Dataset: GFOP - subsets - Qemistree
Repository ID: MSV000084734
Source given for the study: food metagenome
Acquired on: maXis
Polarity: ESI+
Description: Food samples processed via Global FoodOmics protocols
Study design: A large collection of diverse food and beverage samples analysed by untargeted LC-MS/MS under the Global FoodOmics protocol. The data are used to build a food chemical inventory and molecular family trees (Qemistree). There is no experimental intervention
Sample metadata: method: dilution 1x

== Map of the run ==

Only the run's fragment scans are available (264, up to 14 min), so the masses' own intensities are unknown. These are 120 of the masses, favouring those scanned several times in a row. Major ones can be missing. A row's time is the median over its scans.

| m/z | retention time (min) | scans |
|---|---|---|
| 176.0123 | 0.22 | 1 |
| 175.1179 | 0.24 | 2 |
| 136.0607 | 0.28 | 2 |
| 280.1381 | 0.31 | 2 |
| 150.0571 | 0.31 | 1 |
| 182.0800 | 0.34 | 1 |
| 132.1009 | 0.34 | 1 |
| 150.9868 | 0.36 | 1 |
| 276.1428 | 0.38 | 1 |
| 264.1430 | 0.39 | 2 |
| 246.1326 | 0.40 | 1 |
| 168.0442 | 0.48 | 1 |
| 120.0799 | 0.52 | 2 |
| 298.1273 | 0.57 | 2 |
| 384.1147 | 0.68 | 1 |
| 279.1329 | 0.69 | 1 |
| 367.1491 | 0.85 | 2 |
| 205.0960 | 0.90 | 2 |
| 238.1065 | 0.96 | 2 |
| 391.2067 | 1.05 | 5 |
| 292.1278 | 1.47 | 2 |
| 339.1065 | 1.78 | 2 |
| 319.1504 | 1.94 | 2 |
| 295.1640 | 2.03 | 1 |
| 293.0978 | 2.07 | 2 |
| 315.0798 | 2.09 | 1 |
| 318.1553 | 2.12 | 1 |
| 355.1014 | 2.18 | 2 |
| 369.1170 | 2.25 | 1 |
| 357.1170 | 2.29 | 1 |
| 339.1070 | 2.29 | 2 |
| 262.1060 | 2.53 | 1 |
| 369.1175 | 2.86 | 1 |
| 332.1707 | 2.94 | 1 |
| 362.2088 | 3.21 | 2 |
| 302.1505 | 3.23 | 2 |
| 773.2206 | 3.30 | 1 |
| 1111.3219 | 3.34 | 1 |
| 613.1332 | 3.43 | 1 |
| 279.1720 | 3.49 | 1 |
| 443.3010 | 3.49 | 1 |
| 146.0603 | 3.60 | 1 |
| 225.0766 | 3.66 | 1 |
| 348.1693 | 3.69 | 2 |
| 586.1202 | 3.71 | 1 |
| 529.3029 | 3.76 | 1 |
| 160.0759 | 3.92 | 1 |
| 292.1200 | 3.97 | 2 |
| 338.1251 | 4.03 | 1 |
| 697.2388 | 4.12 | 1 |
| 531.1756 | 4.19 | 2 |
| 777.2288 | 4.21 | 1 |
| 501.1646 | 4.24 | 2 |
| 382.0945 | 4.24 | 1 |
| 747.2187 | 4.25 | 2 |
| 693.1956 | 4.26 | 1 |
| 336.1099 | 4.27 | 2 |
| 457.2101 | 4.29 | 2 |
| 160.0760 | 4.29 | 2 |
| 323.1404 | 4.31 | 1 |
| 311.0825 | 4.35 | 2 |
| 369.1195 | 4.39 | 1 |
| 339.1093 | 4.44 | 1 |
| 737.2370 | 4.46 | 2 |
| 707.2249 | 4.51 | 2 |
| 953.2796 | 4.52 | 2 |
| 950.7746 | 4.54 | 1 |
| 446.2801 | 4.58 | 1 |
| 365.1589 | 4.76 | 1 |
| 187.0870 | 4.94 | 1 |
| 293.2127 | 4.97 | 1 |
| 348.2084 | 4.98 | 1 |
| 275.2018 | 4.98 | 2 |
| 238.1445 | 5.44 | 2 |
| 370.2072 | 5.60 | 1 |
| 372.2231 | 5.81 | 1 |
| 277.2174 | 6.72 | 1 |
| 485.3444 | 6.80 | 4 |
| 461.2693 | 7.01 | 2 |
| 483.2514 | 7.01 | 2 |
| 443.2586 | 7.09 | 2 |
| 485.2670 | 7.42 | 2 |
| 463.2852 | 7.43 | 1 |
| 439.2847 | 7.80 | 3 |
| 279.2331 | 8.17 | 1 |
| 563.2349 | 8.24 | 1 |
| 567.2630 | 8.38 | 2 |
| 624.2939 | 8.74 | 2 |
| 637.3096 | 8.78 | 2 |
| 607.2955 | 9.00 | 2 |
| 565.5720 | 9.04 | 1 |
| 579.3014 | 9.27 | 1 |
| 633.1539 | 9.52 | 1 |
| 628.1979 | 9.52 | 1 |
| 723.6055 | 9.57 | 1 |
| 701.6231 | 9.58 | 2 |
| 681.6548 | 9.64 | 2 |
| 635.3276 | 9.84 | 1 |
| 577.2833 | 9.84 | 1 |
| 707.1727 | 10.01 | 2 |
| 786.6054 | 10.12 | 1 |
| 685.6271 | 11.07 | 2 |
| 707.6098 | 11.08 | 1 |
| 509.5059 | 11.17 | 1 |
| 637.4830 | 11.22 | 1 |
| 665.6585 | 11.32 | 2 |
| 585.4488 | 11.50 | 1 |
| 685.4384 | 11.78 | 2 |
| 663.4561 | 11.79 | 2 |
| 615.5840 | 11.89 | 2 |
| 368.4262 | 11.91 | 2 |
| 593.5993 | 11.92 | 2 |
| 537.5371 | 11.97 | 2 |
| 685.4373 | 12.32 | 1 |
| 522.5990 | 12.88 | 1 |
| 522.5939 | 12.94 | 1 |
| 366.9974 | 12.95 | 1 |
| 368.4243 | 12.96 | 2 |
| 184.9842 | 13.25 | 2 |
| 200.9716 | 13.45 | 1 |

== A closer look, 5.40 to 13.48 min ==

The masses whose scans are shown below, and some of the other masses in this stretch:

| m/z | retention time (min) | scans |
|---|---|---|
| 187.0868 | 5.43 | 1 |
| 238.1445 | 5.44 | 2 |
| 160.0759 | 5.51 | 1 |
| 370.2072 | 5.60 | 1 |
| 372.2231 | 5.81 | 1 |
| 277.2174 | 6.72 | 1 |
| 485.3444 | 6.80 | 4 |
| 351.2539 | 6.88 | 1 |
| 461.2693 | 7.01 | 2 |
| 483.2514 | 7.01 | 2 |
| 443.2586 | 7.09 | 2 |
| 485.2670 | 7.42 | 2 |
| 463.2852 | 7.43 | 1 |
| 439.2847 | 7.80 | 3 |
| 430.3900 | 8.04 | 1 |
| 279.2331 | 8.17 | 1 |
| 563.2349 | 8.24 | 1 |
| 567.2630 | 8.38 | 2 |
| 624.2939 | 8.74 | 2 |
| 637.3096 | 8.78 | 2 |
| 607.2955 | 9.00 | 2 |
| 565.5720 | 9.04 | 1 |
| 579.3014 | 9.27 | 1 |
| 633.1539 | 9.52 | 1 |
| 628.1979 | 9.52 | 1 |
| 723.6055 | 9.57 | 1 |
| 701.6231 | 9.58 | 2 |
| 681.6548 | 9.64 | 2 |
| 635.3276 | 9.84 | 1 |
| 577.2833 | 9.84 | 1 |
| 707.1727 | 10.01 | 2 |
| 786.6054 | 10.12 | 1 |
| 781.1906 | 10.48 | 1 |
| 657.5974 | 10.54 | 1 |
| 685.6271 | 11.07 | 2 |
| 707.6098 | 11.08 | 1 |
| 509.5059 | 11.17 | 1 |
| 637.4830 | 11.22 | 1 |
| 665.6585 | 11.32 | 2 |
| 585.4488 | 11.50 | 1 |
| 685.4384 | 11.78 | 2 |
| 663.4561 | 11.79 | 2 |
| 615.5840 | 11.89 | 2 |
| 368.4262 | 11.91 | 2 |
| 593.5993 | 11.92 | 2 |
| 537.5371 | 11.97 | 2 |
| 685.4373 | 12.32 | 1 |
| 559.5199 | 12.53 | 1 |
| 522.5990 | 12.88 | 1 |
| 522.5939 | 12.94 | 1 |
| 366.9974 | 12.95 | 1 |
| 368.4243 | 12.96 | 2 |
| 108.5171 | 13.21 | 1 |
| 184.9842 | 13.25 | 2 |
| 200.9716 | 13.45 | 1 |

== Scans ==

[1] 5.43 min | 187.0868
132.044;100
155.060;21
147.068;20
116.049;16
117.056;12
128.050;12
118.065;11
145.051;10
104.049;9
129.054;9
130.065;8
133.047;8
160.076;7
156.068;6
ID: Likely formula C11H10N2O ([M+H]+, ion C11H11N2O+).
Ranked candidates for C11H10N2O [M+H]+:
- Caulilexin C, COn1cc(CC#N)c2ccccc21 0.45
- other 0.55
Peak assignments:
- 160.076 C10H10NO+ loss of HCN
- 155.060 C10H7N2+ loss of CH4O
- 132.044 C8H6NO+ loss of C3H5N
- 130.065 C9H8N+ loss of C2H3NO
- 128.050 C9H6N+ loss of C2H5NO
- 118.065 C8H8N+ loss of C3H3NO
- 116.049 C8H6N+ loss of C3H5NO
- 104.049 C7H6N+ loss of C4H5NO

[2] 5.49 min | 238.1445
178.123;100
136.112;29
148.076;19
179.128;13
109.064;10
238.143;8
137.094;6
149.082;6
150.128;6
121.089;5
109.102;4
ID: Likely formula C13H19NO3 ([M+H]+, ion C13H20NO3+).
Peak assignments:
- 238.143 precursor
- 178.123 C11H16NO+ loss of C2H4O2
- 150.128 C10H16N+ loss of C3H4O3
- 148.076 C9H10NO+ loss of C4H10O2
- 137.094 C9H13O+
- 136.112 C9H14N+
- 109.102 C8H13+
- 109.064 C7H9O+

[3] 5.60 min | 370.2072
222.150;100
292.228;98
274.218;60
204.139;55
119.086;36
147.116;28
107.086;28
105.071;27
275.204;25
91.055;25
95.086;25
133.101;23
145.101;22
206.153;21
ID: Ion formula probably C19H32NO4S+.
Peak assignments:
- 292.228 C18H30NO2+ loss of CH2O2S
- 222.150 C13H20NO2+
- 206.153 C13H20NO+
- 204.139 C13H18NO+
- 147.116 C11H15+
- 145.101 C11H13+
- 133.101 C10H13+
- 119.086 C9H11+
- 107.086 C8H11+
- 105.071 C8H9+
- 95.086 C7H11+
- 91.055 C7H7+

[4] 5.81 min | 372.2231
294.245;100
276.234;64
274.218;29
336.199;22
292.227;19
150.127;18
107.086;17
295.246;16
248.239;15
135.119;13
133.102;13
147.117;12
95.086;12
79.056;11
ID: The ion is C19H34NO4S+.
Peak assignments:
- 336.199 C19H30NO2S+ loss of 2 H2O
- 294.245 C18H32NO2+ loss of CH2O2S
- 292.227 C18H30NO2+ loss of CH4O2S
- 248.239 C17H30N+
- 150.127 C10H16N+
- 147.117 C11H15+
- 135.119 C10H15+
- 133.102 C10H13+
- 107.086 C8H11+
- 95.086 C7H11+
- 79.056 C6H7+

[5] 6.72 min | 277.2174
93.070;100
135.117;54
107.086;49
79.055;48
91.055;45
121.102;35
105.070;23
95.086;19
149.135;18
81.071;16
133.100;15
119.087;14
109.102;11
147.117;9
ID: The ion is C18H29O2+. Class: Fatty Acyls.
Peak assignments:
- 147.117 C11H15+
- 135.117 C10H15+
- 133.100 C10H13+
- 121.102 C9H13+
- 119.087 C9H11+
- 109.102 C8H13+
- 107.086 C8H11+
- 105.070 C8H9+
- 95.086 C7H11+
- 93.070 C7H9+
- 91.055 C7H7+
- 81.071 C6H9+
- 79.055 C6H7+

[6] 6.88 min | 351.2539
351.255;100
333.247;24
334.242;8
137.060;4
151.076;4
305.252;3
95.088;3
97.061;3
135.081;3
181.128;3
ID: Ion formula probably C21H35O4+.
Peak assignments:
- 351.255 precursor
- 333.247 C21H33O3+ loss of H2O
- 151.076 C9H11O2+
- 137.060 C8H9O2+
- 135.081 C9H11O+

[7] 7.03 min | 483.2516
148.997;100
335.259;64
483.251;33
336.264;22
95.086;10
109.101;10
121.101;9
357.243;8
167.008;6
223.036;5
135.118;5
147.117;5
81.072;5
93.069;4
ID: Likely formula C23H41O7P ([M+Na]+, ion C23H41NaO7P+). Class: Glycerophospholipids.
Ranked candidates for C23H41O7P [M+Na]+:
- CCC=CCC=CCC=CCCCCCCCC(=O)OCC(O)COP(=O)(O)OCC 0.43
- CCC=CCC=CCC=CCCCCCCCC(=O)OC(CO)COP(=O)(O)OCC (in silico) 0.03
- other 0.54
Peak assignments:
- 483.251 precursor
- 167.008 C2H9NaO5P+
- 148.997 C2H7NaO4P+
- 147.117 C11H15+
- 135.118 C10H15+
- 121.101 C9H13+
- 109.101 C8H13+
- 95.086 C7H11+
- 81.072 C6H9+

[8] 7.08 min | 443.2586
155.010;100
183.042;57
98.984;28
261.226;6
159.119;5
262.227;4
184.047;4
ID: Ion formula probably C23H40O6P+. Another ion of the same compound would help confirm this.
Peak assignments:
- 183.042 C5H12O5P+
- 155.010 C3H8O5P+
- 98.984 H4O4P+

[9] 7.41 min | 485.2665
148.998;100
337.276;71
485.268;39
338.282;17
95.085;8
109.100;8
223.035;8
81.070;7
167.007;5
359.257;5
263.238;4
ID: Likely formula C23H43O7P ([M+Na]+, ion C23H43NaO7P+). Class: Glycerophospholipids. Another ion of the same compound would help confirm this.
Peak assignments:
- 485.268 precursor
- 359.257 C21H36NaO3+
- 337.276 C21H37O3+
- 263.238 C18H31O+
- 167.007 C2H9NaO5P+
- 148.998 C2H7NaO4P+
- 81.070 C6H9+

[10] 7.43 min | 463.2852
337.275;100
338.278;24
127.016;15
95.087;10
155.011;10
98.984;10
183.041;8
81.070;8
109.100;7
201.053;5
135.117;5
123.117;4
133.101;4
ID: Elutes with scan 9, and the two masses fit one molecule, C23H43O7P, as [M+Na]+ there and [M+H]+ here. [M+H]+ of C23H43O7P; a weak lead is CCCCCC=CCC=CCCCCCCCC(=O)OCC(O)COP(=O)(O)OCC or something close to it. Class: Glycerophospholipids.
Ranked candidates for C23H43O7P [M+H]+:
- CCCCCC=CCC=CCCCCCCCC(=O)OCC(O)COP(=O)(O)OCC 0.41
- CCCCCC=CCC=CCCCCCCCC(=O)OC(CO)COP(=O)(O)OCC (in silico) 0.05
- other 0.54
Peak assignments:
- 337.275 C21H37O3+
- 183.041 C5H12O5P+
- 135.117 C10H15+
- 133.101 C10H13+
- 127.016 C2H8O4P+
- 123.117 C9H15+
- 109.100 C8H13+
- 98.984 H4O4P+
- 95.087 C7H11+
- 81.070 C6H9+

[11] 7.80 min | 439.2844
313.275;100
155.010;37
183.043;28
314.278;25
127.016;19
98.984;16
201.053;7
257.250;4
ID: [M+H]+ of C21H43O7P; a weak lead is CCCCCCCCCCCCCCCC(=O)OCC(O)COP(=O)(O)OCC or something close to it.
Peak assignments:
- 313.275 C19H37O3+
- 257.250 C16H33O2+
- 155.010 C3H8O5P+
- 98.984 H4O4P+

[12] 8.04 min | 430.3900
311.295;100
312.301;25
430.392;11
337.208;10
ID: [M]+ of C25H52NO4; a weak lead is bis(2-hydroxyethyl)-methyl-(2-octadecanoyloxyethyl)azanium, CCCCCCCCCCCCCCCCCC(=O)OCC[N+](C)(CCO)CCO or something close to it.
Peak assignments:
- 430.392 precursor
- 311.295 C20H39O2+

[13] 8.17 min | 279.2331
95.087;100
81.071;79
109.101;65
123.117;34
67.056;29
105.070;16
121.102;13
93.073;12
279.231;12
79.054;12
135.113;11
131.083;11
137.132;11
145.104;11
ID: Probably FA 18:3, C18H30O2, as [M+H]+.
Peak assignments:
- 279.231 precursor
- 137.132 C10H17+
- 123.117 C9H15+
- 121.102 C9H13+
- 109.101 C8H13+
- 105.070 C8H9+
- 95.087 C7H11+
- 81.071 C6H9+
- 79.054 C6H7+

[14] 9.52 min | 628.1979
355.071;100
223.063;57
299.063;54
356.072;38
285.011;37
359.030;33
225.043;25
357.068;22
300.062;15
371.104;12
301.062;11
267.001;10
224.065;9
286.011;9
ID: Likely siloxane background ion.

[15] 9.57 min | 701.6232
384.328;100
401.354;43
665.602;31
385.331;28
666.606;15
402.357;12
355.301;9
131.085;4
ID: Ion formula probably C44H81N2O4+. Class: Fatty Acyls.
Ranked candidates for C44H80N2O4 [M+H]+:
- CCCCCCC(O)CCCCCCCCCCC(=O)NCc1cccc(CNC(=O)CCCCCCCCCCC(O)CCCCCC)c1 0.28
- CCCCCCC(O)CCCCCCCCCCC(=O)NCc1ccc(CNC(=O)CCCCCCCCCCC(O)CCCCCC)cc1 0.17
- CCCCCCCC(O)CCCCCCCCCC(=O)NCc1cccc(CNC(=O)CCCCCCCCCC(O)CCCCCCC)c1 0.03
- other 0.52
Peak assignments:
- 665.602 C44H77N2O2+ loss of 2 H2O
- 401.354 C26H45N2O+
- 384.328 C26H42NO+
- 355.301 C25H39O+
- 131.085 C10H11+

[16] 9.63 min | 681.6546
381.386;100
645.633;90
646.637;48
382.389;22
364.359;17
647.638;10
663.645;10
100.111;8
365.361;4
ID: [M+H]+ of C42H84N2O4; a weak lead is CCCCCCC(O)CCCCCCCCCCC(=O)NCCCCCCNC(=O)CCCCCCCCCCC(O)CCCCCC or something close to it.
Peak assignments:
- 663.645 C42H83N2O3+ loss of H2O
- 645.633 C42H81N2O2+ loss of 2 H2O
- 381.386 C24H49N2O+
- 364.359 C24H46NO+
- 100.111 C6H14N+

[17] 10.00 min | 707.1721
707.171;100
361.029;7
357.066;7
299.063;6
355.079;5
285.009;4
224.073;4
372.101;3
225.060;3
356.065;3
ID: Likely siloxane background ion. A better scan would help confirm this.

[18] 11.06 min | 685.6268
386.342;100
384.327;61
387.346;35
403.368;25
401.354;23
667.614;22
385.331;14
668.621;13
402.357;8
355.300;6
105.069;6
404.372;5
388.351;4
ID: Ion formula probably C44H81N2O3+.
Ranked candidates for C44H80N2O3 [M+H]+:
- CCCCCCCCCCCCCCCCCC(=O)NCc1cccc(CNC(=O)CCCCCCCCCCC(O)CCCCCC)c1 0.26
- other 0.74
Peak assignments:
- 667.614 C44H79N2O2+ loss of H2O
- 403.368 C26H47N2O+
- 401.354 C26H45N2O+
- 386.342 C26H44NO+
- 384.327 C26H42NO+
- 105.069 C8H9+

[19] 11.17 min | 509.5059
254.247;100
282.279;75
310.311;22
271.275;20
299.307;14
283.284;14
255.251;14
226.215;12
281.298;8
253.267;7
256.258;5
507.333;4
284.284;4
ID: [M+H]+ of C32H64N2O2; a weak lead is N-[2-(tetradecanoylamino)ethyl]hexadecanamide, CCCCCCCCCCCCCCCC(=O)NCCNC(=O)CCCCCCCCCCCCC or something close to it. Class: Fatty Acyls.
Peak assignments:
- 310.311 C20H40NO+
- 299.307 C18H39N2O+
- 282.279 C18H36NO+
- 281.298 C18H37N2+
- 271.275 C16H35N2O+
- 254.247 C16H32NO+
- 226.215 C14H28NO+

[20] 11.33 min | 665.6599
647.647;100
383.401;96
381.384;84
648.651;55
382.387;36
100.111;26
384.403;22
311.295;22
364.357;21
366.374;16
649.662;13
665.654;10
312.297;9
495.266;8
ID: Likely formula C42H84N2O3 ([M+H]+, ion C42H85N2O3+). Class: Fatty Acyls.
Ranked candidates for C42H84N2O3 [M+H]+:
- CCCCCCCCCCCCCCCCCC(=O)NCCCCCCNC(=O)CCCCCCCCCCC(O)CCCCCC (in silico) 0.19
- other 0.81
Peak assignments:
- 665.654 precursor
- 647.647 C42H83N2O2+ loss of H2O
- 383.401 C24H51N2O+
- 381.384 C24H49N2O+
- 366.374 C24H48NO+
- 364.357 C24H46NO+
- 311.295 C20H39O2+
- 100.111 C6H14N+

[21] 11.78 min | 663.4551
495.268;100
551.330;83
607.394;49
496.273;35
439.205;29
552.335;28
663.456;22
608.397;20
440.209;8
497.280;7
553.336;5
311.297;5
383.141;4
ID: [M+H]+ of C42H63O4P, probably Tris(2,4-di-tert-butylphenyl)phosphate, CC(C)(C)c1ccc(OP(=O)(Oc2ccc(C(C)(C)C)cc2C(C)(C)C)Oc2ccc(C(C)(C)C)cc2C(C)(C)C)c(C(C)(C)C)c1. Class: Organic phosphoric acids and derivatives.
Ranked candidates for C42H63O4P [M+H]+:
- Tris(2,4-di-tert-butylphenyl)phosphate, CC(C)(C)c1ccc(OP(=O)(Oc2ccc(C(C)(C)C)cc2C(C)(C)C)Oc2ccc(C(C)(C)C)cc2C(C)(C)C)c(C(C)(C)C)c1 0.84
- other 0.16
Peak assignments:
- 663.456 precursor
- 607.394 C38H56O4P+ loss of C4H8
- 551.330 C34H48O4P+
- 497.280 C30H42O4P+
- 495.268 C30H40O4P+
- 439.205 C26H32O4P+
- 383.141 C22H24O4P+

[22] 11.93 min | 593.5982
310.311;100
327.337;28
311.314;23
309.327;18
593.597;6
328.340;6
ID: Likely CCCCCCCCCCCCCCCCCC(=O)NCCNC(=O)CCCCCCCCCCCCCCCCC or a close isomer (C38H76N2O2, [M+H]+). Class: Fatty Acyls.
Peak assignments:
- 593.597 precursor
- 327.337 C20H43N2O+
- 310.311 C20H40NO+
- 309.327 C20H41N2+

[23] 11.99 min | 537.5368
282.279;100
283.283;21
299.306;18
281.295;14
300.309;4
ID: [M+H]+ of C34H68N2O2; a weak lead is N-[2-(hexadecanoylamino)ethyl]hexadecanamide, CCCCCCCCCCCCCCCC(=O)NCCNC(=O)CCCCCCCCCCCCCCC or something close to it. Class: Fatty Acyls.
Peak assignments:
- 299.306 C18H39N2O+
- 282.279 C18H36NO+
- 281.295 C18H37N2+

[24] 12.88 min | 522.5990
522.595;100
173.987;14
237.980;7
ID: The ion is C36H76N+. A better scan would help confirm this.

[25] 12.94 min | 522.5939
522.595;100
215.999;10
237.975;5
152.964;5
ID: Ion formula probably C36H76N+.

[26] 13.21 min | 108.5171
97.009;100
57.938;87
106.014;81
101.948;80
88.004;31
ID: Likely inorganic or metal-containing ion. A better scan would help confirm this.

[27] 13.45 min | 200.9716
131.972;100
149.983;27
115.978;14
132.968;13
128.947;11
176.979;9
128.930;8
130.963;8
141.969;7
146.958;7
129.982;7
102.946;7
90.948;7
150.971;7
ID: Likely inorganic or metal-containing ion.

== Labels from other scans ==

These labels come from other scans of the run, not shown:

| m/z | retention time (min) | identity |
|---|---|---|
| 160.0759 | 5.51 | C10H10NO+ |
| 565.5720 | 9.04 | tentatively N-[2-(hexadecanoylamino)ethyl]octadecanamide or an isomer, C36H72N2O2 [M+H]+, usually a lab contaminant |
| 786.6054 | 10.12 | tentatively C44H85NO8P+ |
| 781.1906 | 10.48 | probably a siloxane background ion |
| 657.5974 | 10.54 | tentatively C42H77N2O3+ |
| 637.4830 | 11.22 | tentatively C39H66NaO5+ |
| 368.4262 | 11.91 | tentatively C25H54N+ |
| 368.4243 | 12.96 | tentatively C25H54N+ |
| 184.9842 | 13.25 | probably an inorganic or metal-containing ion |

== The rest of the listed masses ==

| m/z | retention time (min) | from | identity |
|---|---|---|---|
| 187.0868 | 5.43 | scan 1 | probably C11H10N2O [M+H]+ |
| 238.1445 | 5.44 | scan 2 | probably C13H19NO3 [M+H]+ |
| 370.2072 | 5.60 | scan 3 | tentatively C19H32NO4S+ |
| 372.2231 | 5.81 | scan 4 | C19H34NO4S+ |
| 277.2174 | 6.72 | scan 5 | C18H29O2+ |
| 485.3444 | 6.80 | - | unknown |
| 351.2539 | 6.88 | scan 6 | tentatively C21H35O4+ |
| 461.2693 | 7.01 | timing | probably [M+H]+ of the molecule that gives 483.2514 (C23H41O7P) |
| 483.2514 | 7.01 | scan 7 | probably C23H41O7P [M+Na]+ |
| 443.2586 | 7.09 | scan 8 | tentatively C23H40O6P+ |
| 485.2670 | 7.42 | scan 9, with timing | probably [M+Na]+ of the molecule that gives 463.2852 (tentatively CCCCCC=CCC=CCCCCCCCC(=O)OCC(O)COP(=O)(O)OCC or an isomer) |
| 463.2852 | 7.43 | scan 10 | tentatively CCCCCC=CCC=CCCCCCCCC(=O)OCC(O)COP(=O)(O)OCC or an isomer, C23H43O7P [M+H]+ |
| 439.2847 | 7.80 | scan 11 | tentatively CCCCCCCCCCCCCCCC(=O)OCC(O)COP(=O)(O)OCC or an isomer, C21H43O7P [M+H]+ |
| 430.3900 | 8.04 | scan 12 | tentatively bis(2-hydroxyethyl)-methyl-(2-octadecanoyloxyethyl)azanium or an isomer, C25H52NO4 [M]+, usually a lab contaminant |
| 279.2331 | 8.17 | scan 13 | likely FA 18:3, C18H30O2 [M+H]+ |
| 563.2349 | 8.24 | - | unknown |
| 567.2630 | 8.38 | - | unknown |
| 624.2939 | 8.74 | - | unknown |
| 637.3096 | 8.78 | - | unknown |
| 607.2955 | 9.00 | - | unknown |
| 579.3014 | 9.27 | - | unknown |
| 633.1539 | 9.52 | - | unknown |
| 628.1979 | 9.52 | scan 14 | probably a siloxane background ion |
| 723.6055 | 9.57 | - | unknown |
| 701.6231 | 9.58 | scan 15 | tentatively C44H81N2O4+ |
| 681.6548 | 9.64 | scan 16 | tentatively CCCCCCC(O)CCCCCCCCCCC(=O)NCCCCCCNC(=O)CCCCCCCCCCC(O)CCCCCC or an isomer, C42H84N2O4 [M+H]+, usually a lab contaminant |
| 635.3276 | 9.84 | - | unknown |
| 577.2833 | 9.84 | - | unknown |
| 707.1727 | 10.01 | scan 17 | probably a siloxane background ion |
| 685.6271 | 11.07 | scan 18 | tentatively C44H81N2O3+ |
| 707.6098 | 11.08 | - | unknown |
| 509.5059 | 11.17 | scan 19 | tentatively N-[2-(tetradecanoylamino)ethyl]hexadecanamide or an isomer, C32H64N2O2 [M+H]+, usually a lab contaminant |
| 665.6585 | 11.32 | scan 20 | probably C42H84N2O3 [M+H]+ |
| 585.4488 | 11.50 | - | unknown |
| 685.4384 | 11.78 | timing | probably [M+Na]+ of the molecule that gives 663.4561 (likely Tris(2,4-di-tert-butylphenyl)phosphate), usually a lab contaminant |
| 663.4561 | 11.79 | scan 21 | likely Tris(2,4-di-tert-butylphenyl)phosphate, C42H63O4P [M+H]+, usually a lab contaminant |
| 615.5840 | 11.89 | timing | probably [M+Na]+ of the molecule that gives 593.5993 (C38H76N2O2), usually a lab contaminant |
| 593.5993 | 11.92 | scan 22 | likely CCCCCCCCCCCCCCCCCC(=O)NCCNC(=O)CCCCCCCCCCCCCCCCC or an isomer, C38H76N2O2 [M+H]+, usually a lab contaminant |
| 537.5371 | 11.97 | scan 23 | tentatively N-[2-(hexadecanoylamino)ethyl]hexadecanamide or an isomer, C34H68N2O2 [M+H]+, usually a lab contaminant |
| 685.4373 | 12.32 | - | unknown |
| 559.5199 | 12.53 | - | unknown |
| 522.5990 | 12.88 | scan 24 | probably C36H76N+ |
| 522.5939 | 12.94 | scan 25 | tentatively C36H76N+ |
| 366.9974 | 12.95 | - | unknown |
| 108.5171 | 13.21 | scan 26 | probably an inorganic or metal-containing ion |
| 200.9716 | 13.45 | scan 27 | probably an inorganic or metal-containing ion |

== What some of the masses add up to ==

- At 7.01 min, 2 masses probably come from one molecule, C23H41O7P: 483.2514 [M+Na]+ and 461.2693 [M+H]+.
- At 7.43 min, 2 masses probably come from one molecule, tentatively CCCCCC=CCC=CCCCCCCCC(=O)OCC(O)COP(=O)(O)OCC or an isomer (C23H43O7P): 463.2852 [M+H]+ and 485.2670 [M+Na]+.
- At 11.79 min, 2 masses probably come from one molecule, likely Tris(2,4-di-tert-butylphenyl)phosphate (C42H63O4P), usually a lab contaminant: 663.4561 [M+H]+ and 685.4384 [M+Na]+.
- At 11.92 min, 2 masses probably come from one molecule, likely CCCCCCCCCCCCCCCCCC(=O)NCCNC(=O)CCCCCCCCCCCCCCCCC or an isomer (C38H76N2O2), usually a lab contaminant: 593.5993 [M+H]+ and 615.5840 [M+Na]+.